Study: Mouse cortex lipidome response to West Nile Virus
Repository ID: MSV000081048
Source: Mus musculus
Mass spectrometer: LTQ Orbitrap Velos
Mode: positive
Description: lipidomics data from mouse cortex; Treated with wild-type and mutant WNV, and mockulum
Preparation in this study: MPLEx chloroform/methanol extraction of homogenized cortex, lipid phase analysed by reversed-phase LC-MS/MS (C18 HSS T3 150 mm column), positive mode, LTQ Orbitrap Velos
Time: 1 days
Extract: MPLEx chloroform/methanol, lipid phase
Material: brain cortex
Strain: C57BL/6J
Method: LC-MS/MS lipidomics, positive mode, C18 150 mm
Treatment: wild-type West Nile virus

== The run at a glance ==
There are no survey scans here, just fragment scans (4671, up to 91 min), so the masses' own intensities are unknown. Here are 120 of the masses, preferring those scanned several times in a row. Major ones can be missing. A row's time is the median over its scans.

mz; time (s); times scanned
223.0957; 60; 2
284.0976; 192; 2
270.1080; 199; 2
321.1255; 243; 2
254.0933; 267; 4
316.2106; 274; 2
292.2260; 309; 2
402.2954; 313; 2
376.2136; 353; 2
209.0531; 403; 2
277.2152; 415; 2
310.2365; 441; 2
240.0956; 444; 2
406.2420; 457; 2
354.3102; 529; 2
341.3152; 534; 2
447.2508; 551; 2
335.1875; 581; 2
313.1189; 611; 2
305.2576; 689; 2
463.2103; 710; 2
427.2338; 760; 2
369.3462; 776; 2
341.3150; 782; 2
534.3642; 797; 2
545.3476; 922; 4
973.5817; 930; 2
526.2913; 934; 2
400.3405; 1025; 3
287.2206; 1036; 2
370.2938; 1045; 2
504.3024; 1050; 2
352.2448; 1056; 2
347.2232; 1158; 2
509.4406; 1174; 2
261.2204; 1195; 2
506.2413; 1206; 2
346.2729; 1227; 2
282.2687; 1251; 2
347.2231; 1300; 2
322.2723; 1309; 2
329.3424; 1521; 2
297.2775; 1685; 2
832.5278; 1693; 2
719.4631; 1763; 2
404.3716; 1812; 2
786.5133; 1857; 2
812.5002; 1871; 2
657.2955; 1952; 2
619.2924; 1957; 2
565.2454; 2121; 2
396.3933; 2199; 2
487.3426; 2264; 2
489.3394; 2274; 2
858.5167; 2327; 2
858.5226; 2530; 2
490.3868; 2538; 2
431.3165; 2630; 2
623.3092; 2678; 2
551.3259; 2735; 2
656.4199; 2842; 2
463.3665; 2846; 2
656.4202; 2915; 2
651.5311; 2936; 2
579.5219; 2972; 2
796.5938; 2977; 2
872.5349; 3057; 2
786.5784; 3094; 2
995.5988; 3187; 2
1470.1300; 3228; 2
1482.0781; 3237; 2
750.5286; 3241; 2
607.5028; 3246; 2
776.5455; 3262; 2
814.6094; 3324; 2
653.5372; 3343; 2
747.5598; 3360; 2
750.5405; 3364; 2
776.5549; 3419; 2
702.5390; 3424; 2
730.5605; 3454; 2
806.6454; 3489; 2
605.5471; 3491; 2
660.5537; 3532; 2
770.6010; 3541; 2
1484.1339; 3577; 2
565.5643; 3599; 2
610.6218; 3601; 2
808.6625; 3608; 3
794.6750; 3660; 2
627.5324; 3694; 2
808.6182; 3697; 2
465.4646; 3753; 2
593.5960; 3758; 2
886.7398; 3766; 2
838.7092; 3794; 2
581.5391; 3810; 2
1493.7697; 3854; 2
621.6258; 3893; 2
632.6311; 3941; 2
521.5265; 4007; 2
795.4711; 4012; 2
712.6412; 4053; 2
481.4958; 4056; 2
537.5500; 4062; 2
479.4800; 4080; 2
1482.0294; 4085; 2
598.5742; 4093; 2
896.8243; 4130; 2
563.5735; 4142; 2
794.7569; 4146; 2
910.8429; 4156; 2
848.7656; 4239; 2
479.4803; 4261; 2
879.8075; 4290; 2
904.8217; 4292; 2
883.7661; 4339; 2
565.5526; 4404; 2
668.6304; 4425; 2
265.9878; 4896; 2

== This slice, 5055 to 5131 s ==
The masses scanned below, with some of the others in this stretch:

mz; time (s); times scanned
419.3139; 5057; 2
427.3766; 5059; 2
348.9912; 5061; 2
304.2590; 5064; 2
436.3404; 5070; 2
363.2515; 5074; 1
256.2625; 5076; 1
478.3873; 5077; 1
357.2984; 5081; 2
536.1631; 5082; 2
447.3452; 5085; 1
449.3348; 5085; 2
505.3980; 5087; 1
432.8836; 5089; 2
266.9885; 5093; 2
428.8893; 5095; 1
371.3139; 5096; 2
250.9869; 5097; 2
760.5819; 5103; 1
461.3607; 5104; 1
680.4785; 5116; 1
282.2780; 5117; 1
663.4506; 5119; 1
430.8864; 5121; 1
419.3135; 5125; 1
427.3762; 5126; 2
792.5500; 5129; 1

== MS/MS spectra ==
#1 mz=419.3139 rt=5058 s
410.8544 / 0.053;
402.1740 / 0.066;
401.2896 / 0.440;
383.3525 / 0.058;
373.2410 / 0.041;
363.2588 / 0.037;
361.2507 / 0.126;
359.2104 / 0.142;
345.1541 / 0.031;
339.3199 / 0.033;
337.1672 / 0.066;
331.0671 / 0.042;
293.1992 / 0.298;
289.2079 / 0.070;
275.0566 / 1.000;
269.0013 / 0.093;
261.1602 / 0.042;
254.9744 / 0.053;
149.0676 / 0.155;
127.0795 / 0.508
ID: Best ion formula, uncertain: C26H43O4+. This scan alone may not settle the call. Some main peaks are unassigned, so the spectrum may be mixed.

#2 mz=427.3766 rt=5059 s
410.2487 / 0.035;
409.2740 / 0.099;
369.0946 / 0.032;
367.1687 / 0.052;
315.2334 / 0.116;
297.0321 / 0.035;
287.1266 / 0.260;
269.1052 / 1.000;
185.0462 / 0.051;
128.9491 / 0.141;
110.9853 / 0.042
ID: Ion formula C26H51O4+; adduct and structure open. This scan alone may not settle the call. Some main peaks are unassigned, so the spectrum may be mixed.

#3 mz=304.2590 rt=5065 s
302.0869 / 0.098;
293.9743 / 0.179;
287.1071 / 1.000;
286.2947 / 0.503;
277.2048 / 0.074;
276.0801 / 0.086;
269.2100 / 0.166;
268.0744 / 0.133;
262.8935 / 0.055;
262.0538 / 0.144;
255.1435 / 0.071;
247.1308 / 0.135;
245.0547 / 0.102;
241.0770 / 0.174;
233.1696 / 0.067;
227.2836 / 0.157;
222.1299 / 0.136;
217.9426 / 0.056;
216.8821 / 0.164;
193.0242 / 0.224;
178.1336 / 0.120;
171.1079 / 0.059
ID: Ion formula C18H35NNaO+; adduct and structure open. Another ion of the same compound would help confirm this. Some main peaks are unassigned, so the spectrum may be mixed.

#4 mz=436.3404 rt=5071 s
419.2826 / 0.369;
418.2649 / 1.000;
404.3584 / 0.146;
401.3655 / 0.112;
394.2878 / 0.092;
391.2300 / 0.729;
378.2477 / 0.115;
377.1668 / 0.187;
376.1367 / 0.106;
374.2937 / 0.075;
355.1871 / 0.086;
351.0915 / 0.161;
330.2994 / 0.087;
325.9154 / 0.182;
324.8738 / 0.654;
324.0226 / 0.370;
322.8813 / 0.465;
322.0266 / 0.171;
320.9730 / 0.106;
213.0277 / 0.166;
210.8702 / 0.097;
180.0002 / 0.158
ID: Best ion formula, uncertain: C26H46NO4+. Some main peaks are unassigned, so the spectrum may be mixed.

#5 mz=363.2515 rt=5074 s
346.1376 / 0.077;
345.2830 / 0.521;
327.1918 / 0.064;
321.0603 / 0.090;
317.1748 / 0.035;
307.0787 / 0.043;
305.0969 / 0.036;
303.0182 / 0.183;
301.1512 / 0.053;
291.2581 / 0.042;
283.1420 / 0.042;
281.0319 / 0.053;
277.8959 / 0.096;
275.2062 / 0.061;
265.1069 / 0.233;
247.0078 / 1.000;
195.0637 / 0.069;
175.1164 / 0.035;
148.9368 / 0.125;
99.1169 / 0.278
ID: Best ion formula, uncertain: C22H35O4+. Some main peaks are unassigned, so the spectrum may be mixed.

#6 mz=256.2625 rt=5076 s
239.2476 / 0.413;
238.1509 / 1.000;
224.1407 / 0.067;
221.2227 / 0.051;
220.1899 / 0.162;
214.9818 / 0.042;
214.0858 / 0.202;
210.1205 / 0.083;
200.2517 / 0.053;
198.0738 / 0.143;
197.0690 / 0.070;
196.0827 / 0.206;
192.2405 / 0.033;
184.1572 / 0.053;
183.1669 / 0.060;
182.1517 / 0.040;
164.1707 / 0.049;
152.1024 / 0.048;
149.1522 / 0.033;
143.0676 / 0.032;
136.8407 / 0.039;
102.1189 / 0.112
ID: Best ion formula, uncertain: C16H34NO+. Some main peaks are unassigned, so the spectrum may be mixed.

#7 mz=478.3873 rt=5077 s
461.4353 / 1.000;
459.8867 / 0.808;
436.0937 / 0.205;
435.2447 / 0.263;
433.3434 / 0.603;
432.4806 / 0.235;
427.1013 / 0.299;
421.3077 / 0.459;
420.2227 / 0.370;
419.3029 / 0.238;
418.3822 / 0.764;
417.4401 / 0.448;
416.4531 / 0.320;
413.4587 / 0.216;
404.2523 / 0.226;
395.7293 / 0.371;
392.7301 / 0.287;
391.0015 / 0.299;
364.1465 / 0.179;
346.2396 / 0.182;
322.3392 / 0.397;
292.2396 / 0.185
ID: Best ion formula, uncertain: C29H52NO4+. This scan alone may not settle the call.

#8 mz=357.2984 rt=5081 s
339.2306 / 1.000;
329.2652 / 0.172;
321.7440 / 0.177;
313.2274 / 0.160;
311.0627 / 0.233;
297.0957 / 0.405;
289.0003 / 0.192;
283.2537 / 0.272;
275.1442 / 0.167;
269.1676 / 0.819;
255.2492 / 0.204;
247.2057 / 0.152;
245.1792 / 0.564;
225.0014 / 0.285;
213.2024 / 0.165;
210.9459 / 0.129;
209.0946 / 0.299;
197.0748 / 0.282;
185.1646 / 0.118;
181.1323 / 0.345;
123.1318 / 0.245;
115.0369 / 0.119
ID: Best ion formula, uncertain: C21H41O4+. This scan alone may not settle the call. Some main peaks are unassigned, so the spectrum may be mixed.

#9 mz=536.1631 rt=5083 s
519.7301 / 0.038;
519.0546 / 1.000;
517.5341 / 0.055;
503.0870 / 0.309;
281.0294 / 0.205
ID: Reads as siloxane background ion. This scan alone may not settle the call.

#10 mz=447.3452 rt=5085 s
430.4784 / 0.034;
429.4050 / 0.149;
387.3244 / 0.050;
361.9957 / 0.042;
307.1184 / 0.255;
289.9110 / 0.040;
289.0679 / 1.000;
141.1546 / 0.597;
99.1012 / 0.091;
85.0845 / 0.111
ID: Best ion formula, uncertain: C28H47O4+. This scan alone may not settle the call. Some main peaks are unassigned, so the spectrum may be mixed.

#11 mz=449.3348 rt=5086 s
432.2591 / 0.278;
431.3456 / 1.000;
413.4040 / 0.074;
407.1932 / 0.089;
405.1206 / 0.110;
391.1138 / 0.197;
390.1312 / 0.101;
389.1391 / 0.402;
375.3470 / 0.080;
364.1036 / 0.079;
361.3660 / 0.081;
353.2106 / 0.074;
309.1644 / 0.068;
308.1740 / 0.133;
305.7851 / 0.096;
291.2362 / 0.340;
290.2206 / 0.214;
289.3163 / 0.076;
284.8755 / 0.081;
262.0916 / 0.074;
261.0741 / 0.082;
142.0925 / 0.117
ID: Best ion formula, uncertain: C26H45N2O4+. This scan alone may not settle the call.

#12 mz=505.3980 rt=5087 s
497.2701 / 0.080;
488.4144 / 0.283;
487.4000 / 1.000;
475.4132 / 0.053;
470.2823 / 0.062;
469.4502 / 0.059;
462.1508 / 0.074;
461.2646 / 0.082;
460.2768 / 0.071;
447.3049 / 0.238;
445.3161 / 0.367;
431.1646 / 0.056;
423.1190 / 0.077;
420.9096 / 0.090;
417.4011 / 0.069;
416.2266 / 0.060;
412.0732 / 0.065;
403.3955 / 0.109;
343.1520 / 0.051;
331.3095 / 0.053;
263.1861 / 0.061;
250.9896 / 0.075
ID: Best ion formula, uncertain: C30H53N2O4+. This scan alone may not settle the call.

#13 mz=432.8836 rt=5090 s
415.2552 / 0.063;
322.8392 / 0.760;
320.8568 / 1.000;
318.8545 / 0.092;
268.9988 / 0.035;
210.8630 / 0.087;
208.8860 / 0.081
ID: Reads as inorganic or metal-containing ion. This scan alone may not settle the call.

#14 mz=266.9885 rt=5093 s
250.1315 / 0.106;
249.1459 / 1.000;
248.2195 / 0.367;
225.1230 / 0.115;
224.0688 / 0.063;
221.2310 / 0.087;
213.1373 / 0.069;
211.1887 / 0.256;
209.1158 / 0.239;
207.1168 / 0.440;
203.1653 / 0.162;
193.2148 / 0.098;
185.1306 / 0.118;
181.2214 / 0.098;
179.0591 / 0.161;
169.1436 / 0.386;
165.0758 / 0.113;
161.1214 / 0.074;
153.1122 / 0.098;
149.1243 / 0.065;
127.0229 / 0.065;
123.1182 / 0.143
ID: Reads as inorganic or metal-containing ion. This scan alone may not settle the call.

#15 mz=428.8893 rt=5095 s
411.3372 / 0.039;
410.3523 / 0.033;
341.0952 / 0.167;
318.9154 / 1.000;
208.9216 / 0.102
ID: Ion formula C9H16Cl6O4P+; adduct and structure open. This scan alone may not settle the call.

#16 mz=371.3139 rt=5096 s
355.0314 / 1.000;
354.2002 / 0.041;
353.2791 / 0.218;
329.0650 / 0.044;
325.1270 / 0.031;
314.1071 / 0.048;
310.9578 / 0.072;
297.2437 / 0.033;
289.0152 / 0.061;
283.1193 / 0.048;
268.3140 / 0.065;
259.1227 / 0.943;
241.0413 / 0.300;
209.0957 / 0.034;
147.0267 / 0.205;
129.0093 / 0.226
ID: Ion formula C22H43O4+; adduct and structure open. This scan alone may not settle the call. Some main peaks are unassigned, so the spectrum may be mixed.

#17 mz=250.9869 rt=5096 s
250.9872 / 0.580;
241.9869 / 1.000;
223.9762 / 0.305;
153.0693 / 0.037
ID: Reads as inorganic or metal-containing ion.

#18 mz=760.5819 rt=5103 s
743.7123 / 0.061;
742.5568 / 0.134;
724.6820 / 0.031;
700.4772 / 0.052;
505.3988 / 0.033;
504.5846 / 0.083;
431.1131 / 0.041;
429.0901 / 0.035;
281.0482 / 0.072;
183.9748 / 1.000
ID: Best ion formula, uncertain: C42H83NO8P+. This scan alone may not settle the call. Some main peaks are unassigned, so the spectrum may be mixed.

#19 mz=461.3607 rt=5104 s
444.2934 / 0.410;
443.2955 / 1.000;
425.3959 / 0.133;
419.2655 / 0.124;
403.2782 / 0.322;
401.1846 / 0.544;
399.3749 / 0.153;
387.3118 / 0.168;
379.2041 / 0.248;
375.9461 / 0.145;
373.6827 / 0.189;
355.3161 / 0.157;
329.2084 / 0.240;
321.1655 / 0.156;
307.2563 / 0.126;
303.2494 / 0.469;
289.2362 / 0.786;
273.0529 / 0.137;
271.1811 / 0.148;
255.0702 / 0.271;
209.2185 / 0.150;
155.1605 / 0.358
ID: Best ion formula, uncertain: C29H49O4+. This scan alone may not settle the call. Some main peaks are unassigned, so the spectrum may be mixed.

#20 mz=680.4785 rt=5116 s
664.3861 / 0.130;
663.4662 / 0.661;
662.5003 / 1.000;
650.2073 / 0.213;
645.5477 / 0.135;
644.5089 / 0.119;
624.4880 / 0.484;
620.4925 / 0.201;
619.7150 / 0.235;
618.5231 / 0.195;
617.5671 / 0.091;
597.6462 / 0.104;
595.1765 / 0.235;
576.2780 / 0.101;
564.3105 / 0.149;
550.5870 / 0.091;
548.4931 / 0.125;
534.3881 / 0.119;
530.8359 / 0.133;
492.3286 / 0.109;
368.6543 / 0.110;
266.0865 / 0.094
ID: Best ion formula, uncertain: C42H67NO4P+. Another ion of the same compound would help confirm this.

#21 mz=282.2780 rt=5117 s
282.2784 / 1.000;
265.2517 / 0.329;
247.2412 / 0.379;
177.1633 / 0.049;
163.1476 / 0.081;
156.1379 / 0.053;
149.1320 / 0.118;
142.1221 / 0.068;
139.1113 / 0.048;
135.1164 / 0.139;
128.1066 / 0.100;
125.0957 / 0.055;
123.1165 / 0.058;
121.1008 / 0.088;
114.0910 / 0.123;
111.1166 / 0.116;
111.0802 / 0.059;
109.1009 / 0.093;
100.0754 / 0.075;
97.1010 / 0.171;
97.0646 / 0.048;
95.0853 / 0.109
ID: A weak lead: FA 18:1 amide, C18H35NO, [M+H]+.
Peak assignments: 282.2784 precursor; 265.2517 C18H33O+; 247.2412 C18H31+; 156.1379 C9H18NO+; 149.1320 C11H17+; 142.1221 C8H16NO+; 139.1113 C9H15O+; 135.1164 C10H15+; 128.1066 C7H14NO+; 125.0957 C8H13O+; 123.1165 C9H15+; 121.1008 C9H13+; 114.0910 C6H12NO+; 111.1166 C8H15+; 111.0802 C7H11O+; 109.1009 C8H13+; 100.0754 C5H10NO+; 97.1010 C7H13+; 97.0646 C6H9O+; 95.0853 C7H11+

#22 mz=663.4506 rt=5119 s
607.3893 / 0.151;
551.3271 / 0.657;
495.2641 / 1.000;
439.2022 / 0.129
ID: Likely Tris(2,4-di-tert-butylphenyl)phosphate, CC(C)(C)c1ccc(OP(=O)(Oc2ccc(C(C)(C)C)cc2C(C)(C)C)Oc2ccc(C(C)(C)C)cc2C(C)(C)C)c(C(C)(C)C)c1 (C42H63O4P, [M+H]+). Class: Organic phosphoric acids and derivatives.
Peak assignments: 607.3893 C38H56O4P+; 551.3271 C34H48O4P+; 495.2641 C30H40O4P+; 439.2022 C26H32O4P+
Possible structures for C42H63O4P [M+H]+ (probability): Tris(2,4-di-tert-butylphenyl)phosphate, CC(C)(C)c1ccc(OP(=O)(Oc2ccc(C(C)(C)C)cc2C(C)(C)C)Oc2ccc(C(C)(C)C)cc2C(C)(C)C)c(C(C)(C)C)c1 (0.80); tris(3,5-ditert-butylphenyl) phosphate, CC(C)(C)c1cc(OP(=O)(Oc2cc(C(C)(C)C)cc(C(C)(C)C)c2)Oc2cc(C(C)(C)C)cc(C(C)(C)C)c2)cc(C(C)(C)C)c1 (0.04); other (0.16)

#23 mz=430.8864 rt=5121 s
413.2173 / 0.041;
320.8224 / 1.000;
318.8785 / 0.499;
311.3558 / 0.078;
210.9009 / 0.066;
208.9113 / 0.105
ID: Reads as inorganic or metal-containing ion. This scan alone may not settle the call.

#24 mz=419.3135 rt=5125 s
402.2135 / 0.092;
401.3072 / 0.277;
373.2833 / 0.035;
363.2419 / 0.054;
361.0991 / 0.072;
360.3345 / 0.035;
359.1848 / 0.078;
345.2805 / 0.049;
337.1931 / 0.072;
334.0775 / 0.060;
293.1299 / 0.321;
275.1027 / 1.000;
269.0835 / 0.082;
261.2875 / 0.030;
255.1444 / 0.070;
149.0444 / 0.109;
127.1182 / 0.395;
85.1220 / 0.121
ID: Best ion formula, uncertain: C26H43O4+. This scan alone may not settle the call. Some main peaks are unassigned, so the spectrum may be mixed.

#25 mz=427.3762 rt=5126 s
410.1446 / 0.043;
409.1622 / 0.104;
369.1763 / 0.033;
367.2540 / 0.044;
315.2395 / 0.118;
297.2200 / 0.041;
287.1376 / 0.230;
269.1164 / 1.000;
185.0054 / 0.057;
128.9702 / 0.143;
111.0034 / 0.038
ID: Ion formula C26H51O4+; adduct and structure open. This scan alone may not settle the call. Some main peaks are unassigned, so the spectrum may be mixed.

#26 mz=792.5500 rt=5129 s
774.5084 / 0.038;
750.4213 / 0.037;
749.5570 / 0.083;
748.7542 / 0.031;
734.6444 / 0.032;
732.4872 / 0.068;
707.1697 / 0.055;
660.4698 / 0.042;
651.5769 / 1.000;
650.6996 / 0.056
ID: Ion formula C45H79NO8P+; adduct and structure open. This scan alone may not settle the call.

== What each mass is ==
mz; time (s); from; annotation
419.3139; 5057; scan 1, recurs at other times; tentatively C26H43O4+ (the spectrum may be mixed) (perhaps background, or a peak's tail)
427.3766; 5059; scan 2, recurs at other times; probably C26H51O4+ (the spectrum may be mixed) (perhaps background, or a peak's tail)
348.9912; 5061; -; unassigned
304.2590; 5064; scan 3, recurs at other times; probably C18H35NNaO+ (the spectrum may be mixed) (perhaps background, or a peak's tail)
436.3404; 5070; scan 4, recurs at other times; tentatively C26H46NO4+ (the spectrum may be mixed) (perhaps background, or a peak's tail)
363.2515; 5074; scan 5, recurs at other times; tentatively C22H35O4+ (the spectrum may be mixed) (perhaps background, or a peak's tail)
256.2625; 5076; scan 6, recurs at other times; tentatively C16H34NO+ (the spectrum may be mixed) (perhaps background, or a peak's tail)
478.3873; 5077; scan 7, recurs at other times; tentatively C29H52NO4+ (perhaps background, or a peak's tail)
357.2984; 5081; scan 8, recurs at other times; tentatively C21H41O4+ (the spectrum may be mixed) (perhaps background, or a peak's tail)
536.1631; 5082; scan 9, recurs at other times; probably a siloxane background ion (perhaps background, or a peak's tail)
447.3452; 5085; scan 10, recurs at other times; tentatively C28H47O4+ (the spectrum may be mixed) (perhaps background, or a peak's tail)
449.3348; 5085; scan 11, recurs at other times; tentatively C26H45N2O4+ (perhaps background, or a peak's tail)
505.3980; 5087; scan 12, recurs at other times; tentatively C30H53N2O4+ (perhaps background, or a peak's tail)
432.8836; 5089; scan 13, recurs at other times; probably an inorganic or metal-containing ion (perhaps background, or a peak's tail)
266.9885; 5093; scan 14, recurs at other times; probably an inorganic or metal-containing ion (perhaps background, or a peak's tail)
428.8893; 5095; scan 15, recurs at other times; probably C9H16Cl6O4P+ (perhaps background, or a peak's tail)
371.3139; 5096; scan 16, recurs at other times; probably C22H43O4+ (the spectrum may be mixed) (perhaps background, or a peak's tail)
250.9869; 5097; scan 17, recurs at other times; probably an inorganic or metal-containing ion (perhaps background, or a peak's tail)
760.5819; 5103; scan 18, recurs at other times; tentatively C42H83NO8P+ (the spectrum may be mixed) (perhaps background, or a peak's tail)
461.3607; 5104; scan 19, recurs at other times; tentatively C29H49O4+ (the spectrum may be mixed) (perhaps background, or a peak's tail)
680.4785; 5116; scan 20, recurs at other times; tentatively C42H67NO4P+ (perhaps background, or a peak's tail)
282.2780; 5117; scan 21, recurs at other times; tentatively FA 18:1 amide, C18H35NO [M+H]+, usually a lab contaminant (perhaps background, or a peak's tail)
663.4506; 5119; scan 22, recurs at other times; likely Tris(2,4-di-tert-butylphenyl)phosphate, C42H63O4P [M+H]+, usually a lab contaminant (perhaps background, or a peak's tail)
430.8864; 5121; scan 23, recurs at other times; probably an inorganic or metal-containing ion (perhaps background, or a peak's tail)
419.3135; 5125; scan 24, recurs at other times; tentatively C26H43O4+ (the spectrum may be mixed) (perhaps background, or a peak's tail)
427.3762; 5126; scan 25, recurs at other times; probably C26H51O4+ (the spectrum may be mixed) (perhaps background, or a peak's tail)
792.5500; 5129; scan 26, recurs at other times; probably C45H79NO8P+ (perhaps background, or a peak's tail)